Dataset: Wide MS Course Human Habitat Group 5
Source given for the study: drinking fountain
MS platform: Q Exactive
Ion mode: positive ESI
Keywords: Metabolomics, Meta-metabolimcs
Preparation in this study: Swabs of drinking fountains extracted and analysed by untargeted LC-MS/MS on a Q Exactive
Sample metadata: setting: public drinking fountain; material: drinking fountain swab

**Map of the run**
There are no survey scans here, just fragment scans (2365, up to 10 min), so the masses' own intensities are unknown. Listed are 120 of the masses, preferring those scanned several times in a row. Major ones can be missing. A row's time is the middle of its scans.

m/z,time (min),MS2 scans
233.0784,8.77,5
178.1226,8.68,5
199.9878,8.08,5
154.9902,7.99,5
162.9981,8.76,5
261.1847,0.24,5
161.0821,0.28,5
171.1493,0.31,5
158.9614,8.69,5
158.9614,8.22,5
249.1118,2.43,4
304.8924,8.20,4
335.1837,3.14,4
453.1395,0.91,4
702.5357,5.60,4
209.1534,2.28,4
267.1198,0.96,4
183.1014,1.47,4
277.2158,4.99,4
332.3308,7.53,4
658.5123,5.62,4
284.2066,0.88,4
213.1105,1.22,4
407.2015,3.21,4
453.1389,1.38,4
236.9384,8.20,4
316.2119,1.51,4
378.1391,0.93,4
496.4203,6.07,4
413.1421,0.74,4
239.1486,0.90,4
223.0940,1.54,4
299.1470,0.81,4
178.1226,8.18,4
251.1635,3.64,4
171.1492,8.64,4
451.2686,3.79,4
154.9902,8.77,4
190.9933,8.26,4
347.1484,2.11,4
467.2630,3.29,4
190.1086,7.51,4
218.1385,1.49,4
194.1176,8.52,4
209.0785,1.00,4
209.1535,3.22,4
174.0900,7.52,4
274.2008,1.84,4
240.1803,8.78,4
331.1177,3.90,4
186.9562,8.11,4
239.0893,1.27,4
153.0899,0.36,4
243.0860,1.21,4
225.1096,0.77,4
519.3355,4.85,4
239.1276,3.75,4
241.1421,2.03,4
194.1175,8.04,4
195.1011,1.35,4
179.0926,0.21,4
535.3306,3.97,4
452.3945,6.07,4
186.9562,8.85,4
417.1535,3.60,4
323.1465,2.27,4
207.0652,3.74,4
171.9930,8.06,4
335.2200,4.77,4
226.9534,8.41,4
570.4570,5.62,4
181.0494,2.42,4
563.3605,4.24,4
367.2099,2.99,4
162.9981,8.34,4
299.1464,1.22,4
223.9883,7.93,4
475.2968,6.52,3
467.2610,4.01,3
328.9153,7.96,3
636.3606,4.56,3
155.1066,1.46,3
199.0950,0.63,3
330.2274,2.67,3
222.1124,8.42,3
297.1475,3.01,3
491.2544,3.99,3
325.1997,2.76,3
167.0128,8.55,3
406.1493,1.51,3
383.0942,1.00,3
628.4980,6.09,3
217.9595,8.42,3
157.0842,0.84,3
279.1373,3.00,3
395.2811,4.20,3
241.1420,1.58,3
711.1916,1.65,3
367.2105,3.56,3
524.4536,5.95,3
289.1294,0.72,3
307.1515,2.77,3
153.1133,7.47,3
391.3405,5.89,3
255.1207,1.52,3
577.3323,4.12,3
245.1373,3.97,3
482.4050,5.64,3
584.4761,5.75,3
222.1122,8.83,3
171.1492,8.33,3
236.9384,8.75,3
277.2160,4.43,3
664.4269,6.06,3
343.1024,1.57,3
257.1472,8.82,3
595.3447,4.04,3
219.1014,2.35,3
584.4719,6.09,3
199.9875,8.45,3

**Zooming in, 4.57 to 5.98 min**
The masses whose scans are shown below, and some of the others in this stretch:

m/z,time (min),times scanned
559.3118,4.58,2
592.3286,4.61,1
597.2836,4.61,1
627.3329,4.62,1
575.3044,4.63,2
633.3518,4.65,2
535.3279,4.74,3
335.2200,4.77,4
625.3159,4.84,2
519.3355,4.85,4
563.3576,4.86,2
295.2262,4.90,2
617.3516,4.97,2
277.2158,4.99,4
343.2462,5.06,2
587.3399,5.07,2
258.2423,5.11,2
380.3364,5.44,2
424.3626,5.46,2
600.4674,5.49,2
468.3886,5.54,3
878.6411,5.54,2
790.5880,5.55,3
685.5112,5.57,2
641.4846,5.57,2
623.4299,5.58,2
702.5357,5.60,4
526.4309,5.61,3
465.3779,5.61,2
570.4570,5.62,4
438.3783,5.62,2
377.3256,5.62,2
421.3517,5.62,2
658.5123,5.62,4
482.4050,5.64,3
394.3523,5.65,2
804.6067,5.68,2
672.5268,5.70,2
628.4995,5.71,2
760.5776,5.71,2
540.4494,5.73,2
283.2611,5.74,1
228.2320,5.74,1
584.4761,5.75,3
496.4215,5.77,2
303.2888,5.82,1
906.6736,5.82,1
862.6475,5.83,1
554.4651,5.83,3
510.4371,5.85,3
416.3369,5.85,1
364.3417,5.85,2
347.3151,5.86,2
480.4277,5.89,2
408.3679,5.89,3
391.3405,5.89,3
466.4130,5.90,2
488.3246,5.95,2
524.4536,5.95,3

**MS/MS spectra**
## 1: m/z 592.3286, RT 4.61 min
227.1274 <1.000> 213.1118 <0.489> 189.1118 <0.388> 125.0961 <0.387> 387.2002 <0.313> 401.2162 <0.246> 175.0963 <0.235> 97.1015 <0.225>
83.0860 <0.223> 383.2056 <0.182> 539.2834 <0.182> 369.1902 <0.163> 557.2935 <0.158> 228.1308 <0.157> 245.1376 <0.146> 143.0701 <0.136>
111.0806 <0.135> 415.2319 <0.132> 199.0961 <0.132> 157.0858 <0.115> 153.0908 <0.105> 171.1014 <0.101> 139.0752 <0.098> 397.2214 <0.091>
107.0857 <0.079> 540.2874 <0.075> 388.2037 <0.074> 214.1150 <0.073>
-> Ion formula probably C28H50NO12+.
Peak assignments: 539.2834 C28H43O10+ (loss of 2 H2O + NH3); 415.2319 C21H35O8+ (loss of C7H15NO4); 401.2162 C20H33O8+ (loss of C8H17NO4); 397.2214 C21H33O7+ (loss of C7H17NO5); 387.2002 C19H31O8+; 383.2056 C20H31O7+; 369.1902 C19H29O7+; 245.1376 C12H21O5+; 227.1274 C12H19O4+; 213.1118 C11H17O4+; 199.0961 C10H15O4+; 189.1118 C9H17O4+; 175.0963 C8H15O4+; 171.1014 C9H15O3+; 157.0858 C8H13O3+; 153.0908 C9H13O2+; 143.0701 C7H11O3+; 139.0752 C8H11O2+; 111.0806 C7H11O+; 107.0857 C8H11+; 97.1015 C7H13+; 83.0860 C6H11+

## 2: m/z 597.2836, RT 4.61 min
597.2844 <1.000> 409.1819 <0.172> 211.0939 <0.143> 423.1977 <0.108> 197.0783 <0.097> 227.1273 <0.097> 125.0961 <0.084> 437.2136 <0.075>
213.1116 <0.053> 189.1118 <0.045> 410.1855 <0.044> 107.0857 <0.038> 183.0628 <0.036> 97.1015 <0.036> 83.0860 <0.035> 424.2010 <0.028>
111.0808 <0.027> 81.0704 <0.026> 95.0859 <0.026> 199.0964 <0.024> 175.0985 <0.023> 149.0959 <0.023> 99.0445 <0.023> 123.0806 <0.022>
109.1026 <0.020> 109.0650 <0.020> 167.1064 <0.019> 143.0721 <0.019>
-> Low-mass fragments fit 149.0959 C10H13O+, 111.0808 C7H11O+, 109.0650 C7H9O+, 107.0857 C8H11+, 99.0445 C5H7O2+, 97.1015 C7H13+, 95.0859 C7H11+, 83.0860 C6H11+, 81.0704 C6H9+. Formula: undetermined. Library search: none.

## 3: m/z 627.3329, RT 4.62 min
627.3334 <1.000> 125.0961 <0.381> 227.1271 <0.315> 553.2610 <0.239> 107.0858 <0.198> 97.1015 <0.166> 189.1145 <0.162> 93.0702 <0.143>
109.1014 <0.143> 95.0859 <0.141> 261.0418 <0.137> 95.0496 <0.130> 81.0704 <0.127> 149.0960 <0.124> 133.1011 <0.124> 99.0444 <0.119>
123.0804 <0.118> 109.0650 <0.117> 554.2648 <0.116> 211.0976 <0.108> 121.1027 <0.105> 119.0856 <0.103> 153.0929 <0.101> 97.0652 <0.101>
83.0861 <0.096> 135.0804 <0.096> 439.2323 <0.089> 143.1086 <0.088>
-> Ion formula probably C30H52NaO12+. This ion alone may not settle the call.
Peak assignments: 627.3334 C30H52NaO12+ (precursor); 553.2610 C26H42NaO11+ (loss of C4H10O); 439.2323 C23H35O8+; 227.1271 C12H19O4+; 149.0960 C10H13O+; 133.1011 C10H13+; 119.0856 C9H11+; 109.1014 C8H13+; 109.0650 C7H9O+; 107.0858 C8H11+; 99.0444 C5H7O2+; 97.1015 C7H13+; 97.0652 C6H9O+; 95.0859 C7H11+; 95.0496 C6H7O+; 93.0702 C7H9+; 83.0861 C6H11+; 81.0704 C6H9+

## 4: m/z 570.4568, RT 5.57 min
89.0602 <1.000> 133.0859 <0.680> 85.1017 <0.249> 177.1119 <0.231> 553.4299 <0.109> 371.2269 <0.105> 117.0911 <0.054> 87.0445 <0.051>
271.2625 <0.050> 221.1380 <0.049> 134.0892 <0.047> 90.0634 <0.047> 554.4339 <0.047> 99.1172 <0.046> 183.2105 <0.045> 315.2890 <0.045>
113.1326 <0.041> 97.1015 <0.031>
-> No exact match. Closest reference: Polidocanol, CCCCCCCCCCCCOCCOCCOCCOCCOCCOCCOCCOCCOCCO ([M+NH4]+ 600.4681), shifted by -30.0106 (-CH2O). (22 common, 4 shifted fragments) That gives C29H60O9 ([M+NH4]+). The formula is firmer than the structure.
Peak assignments: 553.4299 C29H61O9+ (loss of NH3); 371.2269 C16H35O9+ (loss of C13H29N); 271.2625 C17H35O2+; 221.1380 C10H21O5+; 183.2105 C13H27+; 177.1119 C8H17O4+; 133.0859 C6H13O3+; 117.0911 C6H13O2+; 113.1326 C8H17+; 99.1172 C7H15+; 97.1015 C7H13+; 89.0602 C4H9O2+; 87.0445 C4H7O2+; 85.1017 C6H13+

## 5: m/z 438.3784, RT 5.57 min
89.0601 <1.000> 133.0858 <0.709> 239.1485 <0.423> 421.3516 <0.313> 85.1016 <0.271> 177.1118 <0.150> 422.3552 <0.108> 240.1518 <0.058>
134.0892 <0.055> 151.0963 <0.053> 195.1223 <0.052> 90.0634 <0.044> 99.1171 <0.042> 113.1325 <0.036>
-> Likely formula C23H48O6 ([M+NH4]+, ion C23H52NO6+). Class: Organooxygen compounds.
Peak assignments: 421.3516 C23H49O6+ (loss of NH3); 239.1485 C10H23O6+ (loss of C13H29N); 195.1223 C8H19O5+; 151.0963 C6H15O4+; 99.1171 C7H15+; 85.1016 C6H13+

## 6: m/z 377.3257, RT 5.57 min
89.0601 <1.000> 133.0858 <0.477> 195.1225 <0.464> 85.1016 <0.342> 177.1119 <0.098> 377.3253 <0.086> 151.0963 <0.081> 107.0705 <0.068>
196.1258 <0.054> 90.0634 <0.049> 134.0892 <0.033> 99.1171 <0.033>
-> Composition C21H45O5+; not identified further. Class: Organooxygen compounds.
Peak assignments: 377.3253 C21H45O5+ (precursor); 195.1225 C8H19O5+ (loss of C13H26); 151.0963 C6H15O4+; 107.0705 C4H11O3+; 85.1016 C6H13+

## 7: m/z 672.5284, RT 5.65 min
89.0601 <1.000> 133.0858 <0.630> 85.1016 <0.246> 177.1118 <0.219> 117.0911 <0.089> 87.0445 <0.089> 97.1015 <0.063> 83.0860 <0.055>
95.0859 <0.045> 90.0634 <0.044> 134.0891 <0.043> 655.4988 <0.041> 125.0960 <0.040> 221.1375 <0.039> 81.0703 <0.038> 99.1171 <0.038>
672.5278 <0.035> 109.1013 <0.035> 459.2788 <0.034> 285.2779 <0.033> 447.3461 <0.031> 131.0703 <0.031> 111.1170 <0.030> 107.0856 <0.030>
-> Likely formula C34H70O11 ([M+NH4]+, ion C34H74NO11+).
Chance of each structure for C34H70O11 [M+NH4]+: CCCCCCCCCCCCCCOCCOCCOCCOCCOCCOCCOCCOCCOCCOCCO (0.50); not listed (0.50)
Peak assignments: 672.5278 C34H74NO11+ (precursor); 655.4988 C34H71O11+ (loss of NH3); 177.1118 C8H17O4+; 133.0858 C6H13O3+; 117.0911 C6H13O2+; 97.1015 C7H13+; 95.0859 C7H11+; 89.0601 C4H9O2+; 87.0445 C4H7O2+; 85.1016 C6H13+; 83.0860 C6H11+

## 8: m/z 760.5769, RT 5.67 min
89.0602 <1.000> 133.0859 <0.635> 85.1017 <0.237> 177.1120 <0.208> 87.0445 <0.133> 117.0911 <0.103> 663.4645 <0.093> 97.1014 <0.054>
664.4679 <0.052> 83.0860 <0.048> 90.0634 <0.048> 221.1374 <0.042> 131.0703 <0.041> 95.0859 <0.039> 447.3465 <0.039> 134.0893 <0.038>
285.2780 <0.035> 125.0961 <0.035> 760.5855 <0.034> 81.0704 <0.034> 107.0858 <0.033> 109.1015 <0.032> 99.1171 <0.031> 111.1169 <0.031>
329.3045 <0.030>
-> Likely formula C38H78O13 ([M+NH4]+, ion C38H82NO13+). Class: Organooxygen compounds.
Peak assignments: 760.5855 C38H82NO13+ (precursor); 177.1120 C8H17O4+; 133.0859 C6H13O3+; 131.0703 C6H11O3+; 117.0911 C6H13O2+; 97.1014 C7H13+; 89.0602 C4H9O2+; 87.0445 C4H7O2+; 85.1017 C6H13+; 83.0860 C6H11+

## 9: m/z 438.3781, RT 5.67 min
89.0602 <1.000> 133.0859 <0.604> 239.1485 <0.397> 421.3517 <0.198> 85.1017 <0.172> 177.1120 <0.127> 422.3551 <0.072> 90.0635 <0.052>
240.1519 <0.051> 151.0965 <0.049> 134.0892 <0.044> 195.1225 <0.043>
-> Likely formula C23H48O6 ([M+NH4]+, ion C23H52NO6+). Class: Organooxygen compounds.
Peak assignments: 421.3517 C23H49O6+ (loss of NH3); 239.1485 C10H23O6+ (loss of C13H29N); 195.1225 C8H19O5+; 151.0965 C6H15O4+; 85.1017 C6H13+

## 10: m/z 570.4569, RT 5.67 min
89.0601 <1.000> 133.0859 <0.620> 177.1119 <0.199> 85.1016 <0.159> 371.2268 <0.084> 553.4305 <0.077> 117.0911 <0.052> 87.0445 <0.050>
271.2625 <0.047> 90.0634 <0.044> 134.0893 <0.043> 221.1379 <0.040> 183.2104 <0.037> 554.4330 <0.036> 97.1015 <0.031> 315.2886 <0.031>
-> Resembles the [M+NH4]+ spectrum of Polidocanol (CCCCCCCCCCCCOCCOCCOCCOCCOCCOCCOCCOCCOCCO, m/z 600.4681); the precursor differs by -CH2O. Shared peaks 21, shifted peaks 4. Formula C29H60O9, [M+NH4]+. The formula is firmer than the structure.
Peak assignments: 553.4305 C29H61O9+ (loss of NH3); 371.2268 C16H35O9+ (loss of C13H29N); 271.2625 C17H35O2+; 221.1379 C10H21O5+; 183.2104 C13H27+; 177.1119 C8H17O4+; 133.0859 C6H13O3+; 117.0911 C6H13O2+; 97.1015 C7H13+; 89.0601 C4H9O2+; 87.0445 C4H7O2+; 85.1016 C6H13+

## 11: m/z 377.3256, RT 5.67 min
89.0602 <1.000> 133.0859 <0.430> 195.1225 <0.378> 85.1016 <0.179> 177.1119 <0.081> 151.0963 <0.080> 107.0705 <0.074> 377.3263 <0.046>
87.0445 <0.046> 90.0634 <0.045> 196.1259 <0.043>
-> Likely formula C21H44O5 ([M+H]+, ion C21H45O5+).
Chance of each structure for C21H44O5 [M+H]+: 2-[2-[2-(2-tridecoxyethoxy)ethoxy]ethoxy]ethanol, CCCCCCCCCCCCCOCCOCCOCCOCCO (0.43); 2-[2-[2-[2-(11-methyldodecoxy)ethoxy]ethoxy]ethoxy]ethanol, CC(C)CCCCCCCCCCOCCOCCOCCOCCO (0.05); not listed (0.52)
Peak assignments: 377.3263 C21H45O5+ (precursor); 195.1225 C8H19O5+ (loss of C13H26); 151.0963 C6H15O4+; 107.0705 C4H11O3+; 87.0445 C4H7O2+; 85.1016 C6H13+

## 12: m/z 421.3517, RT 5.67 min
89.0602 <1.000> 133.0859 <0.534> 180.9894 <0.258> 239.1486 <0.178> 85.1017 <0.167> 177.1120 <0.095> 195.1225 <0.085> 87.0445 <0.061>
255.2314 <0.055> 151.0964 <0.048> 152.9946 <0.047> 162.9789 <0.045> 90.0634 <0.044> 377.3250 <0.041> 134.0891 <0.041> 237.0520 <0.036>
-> Appears at about the same time as scan 5, and the two masses fit one molecule, C23H48O6, as [M+NH4]+ there and [M+H]+ here. That would make the ion C23H49O6+.
Peak assignments: 377.3250 C21H45O5+ (loss of C2H4O); 239.1486 C10H23O6+ (loss of C13H26); 195.1225 C8H19O5+; 151.0964 C6H15O4+; 87.0445 C4H7O2+; 85.1017 C6H13+

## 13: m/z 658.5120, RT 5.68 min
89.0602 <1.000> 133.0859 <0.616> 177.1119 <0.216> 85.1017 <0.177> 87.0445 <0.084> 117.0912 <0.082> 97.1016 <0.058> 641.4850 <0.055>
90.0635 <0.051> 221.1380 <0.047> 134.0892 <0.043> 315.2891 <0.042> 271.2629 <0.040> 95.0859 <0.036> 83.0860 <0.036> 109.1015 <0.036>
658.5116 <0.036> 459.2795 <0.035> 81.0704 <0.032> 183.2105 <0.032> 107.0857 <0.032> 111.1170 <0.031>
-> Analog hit: Polidocanol | CCCCCCCCCCCCOCCOCCOCCOCCOCCOCCOCCOCCOCCO | [M+NH4]+ | delta +58.0419 | +C3H6O. (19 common, 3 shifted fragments) That gives C33H68O11 ([M+NH4]+). The link is tentative.
Peak assignments: 658.5116 C33H72NO11+ (precursor); 641.4850 C33H69O11+ (loss of NH3); 315.2891 C19H39O3+; 271.2629 C17H35O2+; 221.1380 C10H21O5+; 177.1119 C8H17O4+; 133.0859 C6H13O3+; 117.0912 C6H13O2+; 111.1170 C8H15+; 97.1016 C7H13+; 89.0602 C4H9O2+; 87.0445 C4H7O2+; 85.1017 C6H13+; 83.0860 C6H11+

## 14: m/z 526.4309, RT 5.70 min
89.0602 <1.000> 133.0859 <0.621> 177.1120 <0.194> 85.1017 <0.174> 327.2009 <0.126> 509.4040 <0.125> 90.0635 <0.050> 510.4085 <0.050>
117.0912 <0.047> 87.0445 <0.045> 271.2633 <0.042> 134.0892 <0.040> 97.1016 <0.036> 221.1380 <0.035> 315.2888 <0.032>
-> Likely formula C27H56O8 ([M+NH4]+, ion C27H60NO8+). Class: Organooxygen compounds.
Chance of each structure for C27H56O8 [M+NH4]+: CCCCCCCCCCCCCOCCOCCOCCOCCOCCOCCOCCO (0.19); CCCCCCCCCCCC(C)OCCOCCOCCOCCOCCOCCOCCO (in silico) (0.10); not listed (0.71)
Peak assignments: 509.4040 C27H57O8+ (loss of NH3); 327.2009 C14H31O8+ (loss of C13H29N); 271.2633 C17H35O2+; 117.0912 C6H13O2+; 87.0445 C4H7O2+; 85.1017 C6H13+

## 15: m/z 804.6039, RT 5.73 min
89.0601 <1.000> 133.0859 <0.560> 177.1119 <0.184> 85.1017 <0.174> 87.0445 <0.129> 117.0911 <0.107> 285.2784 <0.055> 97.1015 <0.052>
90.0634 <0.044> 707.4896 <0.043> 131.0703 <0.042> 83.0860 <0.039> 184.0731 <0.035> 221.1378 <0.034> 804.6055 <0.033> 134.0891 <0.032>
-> Likely formula C40H82O14 ([M+NH4]+, ion C40H86NO14+). Class: Organooxygen compounds.
Chance of each structure for C40H82O14 [M+NH4]+: CCCCCCCCCCCCCCOCCOCCOCCOCCOCCOCCOCCOCCOCCOCCOCCOCCOCCO (0.49); not listed (0.51)
Peak assignments: 804.6055 C40H86NO14+ (precursor); 285.2784 C18H37O2+; 177.1119 C8H17O4+; 133.0859 C6H13O3+; 131.0703 C6H11O3+; 117.0911 C6H13O2+; 97.1015 C7H13+; 89.0601 C4H9O2+; 87.0445 C4H7O2+; 85.1017 C6H13+

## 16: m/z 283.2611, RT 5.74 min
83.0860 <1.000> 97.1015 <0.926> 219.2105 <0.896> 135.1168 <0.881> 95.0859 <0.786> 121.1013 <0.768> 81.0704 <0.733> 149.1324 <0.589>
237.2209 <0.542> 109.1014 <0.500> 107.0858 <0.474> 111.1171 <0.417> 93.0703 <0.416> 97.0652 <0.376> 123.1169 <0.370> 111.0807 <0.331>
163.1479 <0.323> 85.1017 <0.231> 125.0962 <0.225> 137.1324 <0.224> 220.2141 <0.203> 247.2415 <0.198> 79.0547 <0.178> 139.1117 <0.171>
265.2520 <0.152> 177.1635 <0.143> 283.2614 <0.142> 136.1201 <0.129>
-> Composition C18H35O2+; not identified further.
Peak assignments: 283.2614 C18H35O2+ (precursor); 265.2520 C18H33O+ (loss of H2O); 247.2415 C18H31+ (loss of 2 H2O); 237.2209 C16H29O+ (loss of C2H6O); 219.2105 C16H27+; 149.1324 C11H17+; 139.1117 C9H15O+ (loss of C9H20O); 137.1324 C10H17+ (loss of C8H18O2); 135.1168 C10H15+; 123.1169 C9H15+ (loss of C9H20O2); 121.1013 C9H13+; 111.1171 C8H15+ (loss of C10H20O2); 111.0807 C7H11O+ (loss of C11H24O); 109.1014 C8H13+ (loss of C10H22O2); 107.0858 C8H11+; 97.1015 C7H13+ (loss of C11H22O2); 97.0652 C6H9O+ (loss of C12H26O); 95.0859 C7H11+ (loss of C11H24O2); 93.0703 C7H9+; 85.1017 C6H13+ (loss of C12H22O2); 83.0860 C6H11+; 81.0704 C6H9+; 79.0547 C6H7+

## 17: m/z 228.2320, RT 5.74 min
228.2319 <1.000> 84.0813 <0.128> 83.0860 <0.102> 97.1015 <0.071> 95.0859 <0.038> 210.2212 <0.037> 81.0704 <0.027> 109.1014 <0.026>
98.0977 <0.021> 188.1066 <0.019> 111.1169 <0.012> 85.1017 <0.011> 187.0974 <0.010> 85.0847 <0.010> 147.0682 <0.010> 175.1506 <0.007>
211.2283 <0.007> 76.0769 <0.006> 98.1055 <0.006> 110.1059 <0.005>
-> Composition C14H30NO+; not identified further.
Peak assignments: 228.2319 C14H30NO+ (precursor); 210.2212 C14H28N+ (loss of H2O); 111.1169 C8H15+ (loss of C6H15NO); 109.1014 C8H13+; 97.1015 C7H13+ (loss of C7H17NO); 95.0859 C7H11+; 85.1017 C6H13+ (loss of C8H17NO); 84.0813 C5H10N+ (loss of C9H20O); 83.0860 C6H11+ (loss of C8H19NO); 81.0704 C6H9+

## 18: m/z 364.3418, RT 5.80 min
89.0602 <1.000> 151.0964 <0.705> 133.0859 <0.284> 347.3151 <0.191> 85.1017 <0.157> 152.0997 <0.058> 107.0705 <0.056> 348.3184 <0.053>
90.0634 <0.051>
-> Tentatively 2-[2-(2-tetradecoxyethoxy)ethoxy]ethanol, CCCCCCCCCCCCCCOCCOCCOCCO or a related isomer (C20H42O4, [M+NH4]+). Class: Organooxygen compounds.
Peak assignments: 347.3151 C20H43O4+ (loss of NH3); 151.0964 C6H15O4+; 107.0705 C4H11O3+; 85.1017 C6H13+

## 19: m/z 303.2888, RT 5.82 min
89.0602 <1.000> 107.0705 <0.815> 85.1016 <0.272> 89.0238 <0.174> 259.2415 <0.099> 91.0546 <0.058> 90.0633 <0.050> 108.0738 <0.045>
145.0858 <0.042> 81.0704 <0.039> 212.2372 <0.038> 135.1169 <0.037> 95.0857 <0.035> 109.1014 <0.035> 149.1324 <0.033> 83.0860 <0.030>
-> Likely formula C18H38O3 ([M+H]+, ion C18H39O3+).
Chance of each structure for C18H38O3 [M+H]+: 2-(2-tetradecoxyethoxy)ethanol, CCCCCCCCCCCCCCOCCOCCO (0.52); not listed (0.48)
Peak assignments: 107.0705 C4H11O3+ (loss of C14H28); 85.1016 C6H13+

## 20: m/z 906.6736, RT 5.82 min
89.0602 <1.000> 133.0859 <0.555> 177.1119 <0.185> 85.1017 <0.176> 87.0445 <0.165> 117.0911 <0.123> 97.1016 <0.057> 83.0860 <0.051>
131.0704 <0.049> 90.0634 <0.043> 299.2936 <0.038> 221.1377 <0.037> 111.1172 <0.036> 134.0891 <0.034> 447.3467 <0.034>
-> Likely formula C45H92O16 ([M+NH4]+, ion C45H96NO16+).
Chance of each structure for C45H92O16 [M+NH4]+: CCCCCCCCCCCCCCCOCCOCCOCCOCCOCCOCCOCCOCCOCCOCCOCCOCCOCCOCCOCCO (0.22); not listed (0.78)
Peak assignments: 177.1119 C8H17O4+; 133.0859 C6H13O3+; 131.0704 C6H11O3+; 117.0911 C6H13O2+; 97.1016 C7H13+; 89.0602 C4H9O2+; 87.0445 C4H7O2+; 85.1017 C6H13+; 83.0860 C6H11+

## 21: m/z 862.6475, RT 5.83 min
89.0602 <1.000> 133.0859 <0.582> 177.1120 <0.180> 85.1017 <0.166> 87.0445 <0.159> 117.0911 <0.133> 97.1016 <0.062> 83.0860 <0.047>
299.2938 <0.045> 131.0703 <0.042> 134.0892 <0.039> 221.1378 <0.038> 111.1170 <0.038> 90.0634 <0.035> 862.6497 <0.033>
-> Likely formula C43H88O15 ([M+NH4]+, ion C43H92NO15+). Class: Organooxygen compounds.
Peak assignments: 862.6497 C43H92NO15+ (precursor); 299.2938 C19H39O2+; 177.1120 C8H17O4+; 133.0859 C6H13O3+; 131.0703 C6H11O3+; 117.0911 C6H13O2+; 97.1016 C7H13+; 89.0602 C4H9O2+; 87.0445 C4H7O2+; 85.1017 C6H13+; 83.0860 C6H11+

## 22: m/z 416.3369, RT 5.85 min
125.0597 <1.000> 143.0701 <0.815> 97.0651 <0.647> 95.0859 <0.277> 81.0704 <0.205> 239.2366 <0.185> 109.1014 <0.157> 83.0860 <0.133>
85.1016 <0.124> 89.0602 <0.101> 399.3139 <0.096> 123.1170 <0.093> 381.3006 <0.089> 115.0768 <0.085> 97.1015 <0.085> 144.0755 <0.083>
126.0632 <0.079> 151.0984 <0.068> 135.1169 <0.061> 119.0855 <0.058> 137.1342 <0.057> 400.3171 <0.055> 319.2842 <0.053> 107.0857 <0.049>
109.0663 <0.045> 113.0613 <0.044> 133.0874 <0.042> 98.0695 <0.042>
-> Composition C23H46NO5+; not identified further.
Peak assignments: 381.3006 C23H41O4+ (loss of H2O + NH3); 319.2842 C18H39O4+ (loss of C5H7NO); 239.2366 C16H31O+ (loss of C7H15NO4); 143.0701 C7H11O3+; 135.1169 C10H15+; 125.0597 C7H9O2+; 123.1170 C9H15+; 119.0855 C9H11+; 109.1014 C8H13+; 107.0857 C8H11+; 97.1015 C7H13+; 97.0651 C6H9O+; 95.0859 C7H11+; 85.1016 C6H13+; 83.0860 C6H11+; 81.0704 C6H9+

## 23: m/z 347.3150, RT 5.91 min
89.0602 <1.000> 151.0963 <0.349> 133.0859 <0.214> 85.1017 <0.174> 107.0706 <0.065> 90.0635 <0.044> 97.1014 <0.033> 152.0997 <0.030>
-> Elutes with scan 18, and the two masses fit one molecule, C20H42O4, as [M+NH4]+ there and [M+H]+ here. The ion is then C20H43O4+.
Peak assignments: 151.0963 C6H15O4+ (loss of C14H28); 107.0706 C4H11O3+; 85.1017 C6H13+

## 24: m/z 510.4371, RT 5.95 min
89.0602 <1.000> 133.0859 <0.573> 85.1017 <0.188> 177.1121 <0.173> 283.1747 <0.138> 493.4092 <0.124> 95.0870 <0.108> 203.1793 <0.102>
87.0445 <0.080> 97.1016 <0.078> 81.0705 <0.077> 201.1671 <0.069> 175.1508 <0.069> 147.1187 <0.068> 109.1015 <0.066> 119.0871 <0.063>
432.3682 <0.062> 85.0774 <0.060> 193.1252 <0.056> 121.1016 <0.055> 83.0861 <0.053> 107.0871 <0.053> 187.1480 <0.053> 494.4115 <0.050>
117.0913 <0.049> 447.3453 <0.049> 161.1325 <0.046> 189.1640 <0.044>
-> Likely formula C27H56O7 ([M+NH4]+, ion C27H60NO7+).
Chance of each structure for C27H56O7 [M+NH4]+: CCCCCCCCCCCCCCCOCCOCCOCCOCCOCCOCCO (0.50); not listed (0.50)
Peak assignments: 493.4092 C27H57O7+ (loss of NH3); 432.3682 C24H50NO5+; 283.1747 C12H27O7+; 203.1793 C15H23+; 189.1640 C14H21+; 187.1480 C14H19+; 161.1325 C12H17+; 121.1016 C9H13+; 117.0913 C6H13O2+; 109.1015 C8H13+; 97.1016 C7H13+; 87.0445 C4H7O2+; 85.1017 C6H13+; 83.0861 C6H11+; 81.0705 C6H9+

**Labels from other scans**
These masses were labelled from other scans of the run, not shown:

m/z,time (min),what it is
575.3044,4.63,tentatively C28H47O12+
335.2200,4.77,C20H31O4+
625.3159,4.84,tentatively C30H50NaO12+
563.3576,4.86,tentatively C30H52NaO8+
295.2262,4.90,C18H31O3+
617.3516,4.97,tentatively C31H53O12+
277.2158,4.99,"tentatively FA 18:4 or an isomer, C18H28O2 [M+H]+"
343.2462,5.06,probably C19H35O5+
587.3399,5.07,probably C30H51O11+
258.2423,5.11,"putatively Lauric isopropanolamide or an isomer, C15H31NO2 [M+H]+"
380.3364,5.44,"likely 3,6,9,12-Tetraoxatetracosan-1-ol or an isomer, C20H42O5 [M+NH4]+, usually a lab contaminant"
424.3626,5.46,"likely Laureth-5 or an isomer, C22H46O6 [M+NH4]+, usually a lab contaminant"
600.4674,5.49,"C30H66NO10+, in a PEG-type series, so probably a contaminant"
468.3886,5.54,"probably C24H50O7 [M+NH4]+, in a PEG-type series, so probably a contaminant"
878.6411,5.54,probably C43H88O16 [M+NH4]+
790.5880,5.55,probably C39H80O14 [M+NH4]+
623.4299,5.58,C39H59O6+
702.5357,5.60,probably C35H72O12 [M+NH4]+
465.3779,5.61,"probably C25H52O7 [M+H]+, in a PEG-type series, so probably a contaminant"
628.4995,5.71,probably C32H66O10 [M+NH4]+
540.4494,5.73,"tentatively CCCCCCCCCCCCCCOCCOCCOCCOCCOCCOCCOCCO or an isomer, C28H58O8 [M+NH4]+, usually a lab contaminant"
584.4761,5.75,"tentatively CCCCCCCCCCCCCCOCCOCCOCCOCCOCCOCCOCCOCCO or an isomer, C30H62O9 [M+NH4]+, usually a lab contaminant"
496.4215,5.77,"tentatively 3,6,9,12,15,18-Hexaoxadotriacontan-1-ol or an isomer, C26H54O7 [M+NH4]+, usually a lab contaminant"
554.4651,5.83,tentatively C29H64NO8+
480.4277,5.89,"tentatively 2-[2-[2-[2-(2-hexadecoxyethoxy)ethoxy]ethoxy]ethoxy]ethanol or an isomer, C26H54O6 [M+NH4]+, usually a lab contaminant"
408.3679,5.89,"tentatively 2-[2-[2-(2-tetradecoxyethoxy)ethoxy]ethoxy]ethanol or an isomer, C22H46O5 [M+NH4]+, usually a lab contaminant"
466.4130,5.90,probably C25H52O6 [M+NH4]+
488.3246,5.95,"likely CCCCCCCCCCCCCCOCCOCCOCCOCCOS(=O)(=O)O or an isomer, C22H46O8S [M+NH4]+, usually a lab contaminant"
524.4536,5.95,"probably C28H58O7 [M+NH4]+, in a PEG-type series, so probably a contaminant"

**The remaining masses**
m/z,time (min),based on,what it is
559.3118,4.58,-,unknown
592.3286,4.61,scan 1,tentatively C28H50NO12+
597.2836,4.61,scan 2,unknown
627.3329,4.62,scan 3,tentatively C30H52NaO12+
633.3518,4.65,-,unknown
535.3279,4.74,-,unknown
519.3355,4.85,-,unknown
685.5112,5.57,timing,probably [M+H]+ of the molecule that gives 702.5357 (C35H72O12)
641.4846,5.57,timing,probably [M+H]+ of the molecule that gives 658.5123 (C33H68O11)
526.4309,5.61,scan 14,"probably C27H56O8 [M+NH4]+, in a PEG-type series, so probably a contaminant"
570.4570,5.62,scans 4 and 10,"probably C29H60O9 [M+NH4]+, in a PEG-type series, so probably a contaminant"
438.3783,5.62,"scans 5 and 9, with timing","probably [M+NH4]+ of the molecule that gives 421.3517 (C23H48O6), in a PEG-type series, so probably a contaminant"
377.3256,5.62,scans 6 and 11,"probably C21H44O5 [M+H]+, in a PEG-type series, so probably a contaminant"
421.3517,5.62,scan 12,"probably C23H48O6 [M+H]+, in a PEG-type series, so probably a contaminant"
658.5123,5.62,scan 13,probably C33H68O11 [M+NH4]+
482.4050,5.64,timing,"probably [M+NH4]+ of the molecule that gives 465.3779 (C25H52O7), in a PEG-type series, so probably a contaminant"
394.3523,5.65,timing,"probably [M+NH4]+ of the molecule that gives 377.3256 (C21H44O5), in a PEG-type series, so probably a contaminant"
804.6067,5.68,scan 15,probably C40H82O14 [M+NH4]+
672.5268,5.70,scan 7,probably C34H70O11 [M+NH4]+
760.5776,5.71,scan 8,probably C38H78O13 [M+NH4]+
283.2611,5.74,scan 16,C18H35O2+
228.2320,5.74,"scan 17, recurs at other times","C14H30NO+ (perhaps background, or a peak's tail)"
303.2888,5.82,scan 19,"probably C18H38O3 [M+H]+, in a PEG-type series, so probably a contaminant"
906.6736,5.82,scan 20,probably C45H92O16 [M+NH4]+
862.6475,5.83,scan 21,probably C43H88O15 [M+NH4]+
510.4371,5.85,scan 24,probably C27H56O7 [M+NH4]+
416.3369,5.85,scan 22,C23H46NO5+
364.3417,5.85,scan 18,"tentatively 2-[2-(2-tetradecoxyethoxy)ethoxy]ethanol or an isomer, C20H42O4 [M+NH4]+, usually a lab contaminant"
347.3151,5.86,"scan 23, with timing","probably [M+H]+ of the molecule that gives 364.3417 (tentatively 2-[2-(2-tetradecoxyethoxy)ethoxy]ethanol or an isomer), usually a lab contaminant"
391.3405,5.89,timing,"probably [M+H]+ of the molecule that gives 408.3679 (C22H46O5), usually a lab contaminant"

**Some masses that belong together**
- At 5.60 min, 2 masses probably come from one molecule, C35H72O12: 702.5357 [M+NH4]+ and 685.5112 [M+H]+.
- At 5.61 min, 2 masses probably come from one molecule, C25H52O7, in a PEG-type series, so probably a contaminant: 465.3779 [M+H]+ and 482.4050 [M+NH4]+.
- At 5.62 min, 2 masses probably come from one molecule, C21H44O5, in a PEG-type series, so probably a contaminant: 377.3256 [M+H]+ and 394.3523 [M+NH4]+.
- At 5.62 min, 2 masses probably come from one molecule, C23H48O6, in a PEG-type series, so probably a contaminant: 421.3517 [M+H]+ and 438.3783 [M+NH4]+.
- At 5.62 min, 2 masses probably come from one molecule, C33H68O11: 658.5123 [M+NH4]+ and 641.4846 [M+H]+.
- At 5.85 min, 2 masses probably come from one molecule, tentatively 2-[2-(2-tetradecoxyethoxy)ethoxy]ethanol or an isomer (C20H42O4), usually a lab contaminant: 364.3417 [M+NH4]+ and 347.3151 [M+H]+.
- At 5.89 min, 2 masses probably come from one molecule, tentatively 2-[2-[2-(2-tetradecoxyethoxy)ethoxy]ethoxy]ethanol or an isomer (C22H46O5), usually a lab contaminant: 408.3679 [M+NH4]+ and 391.3405 [M+H]+.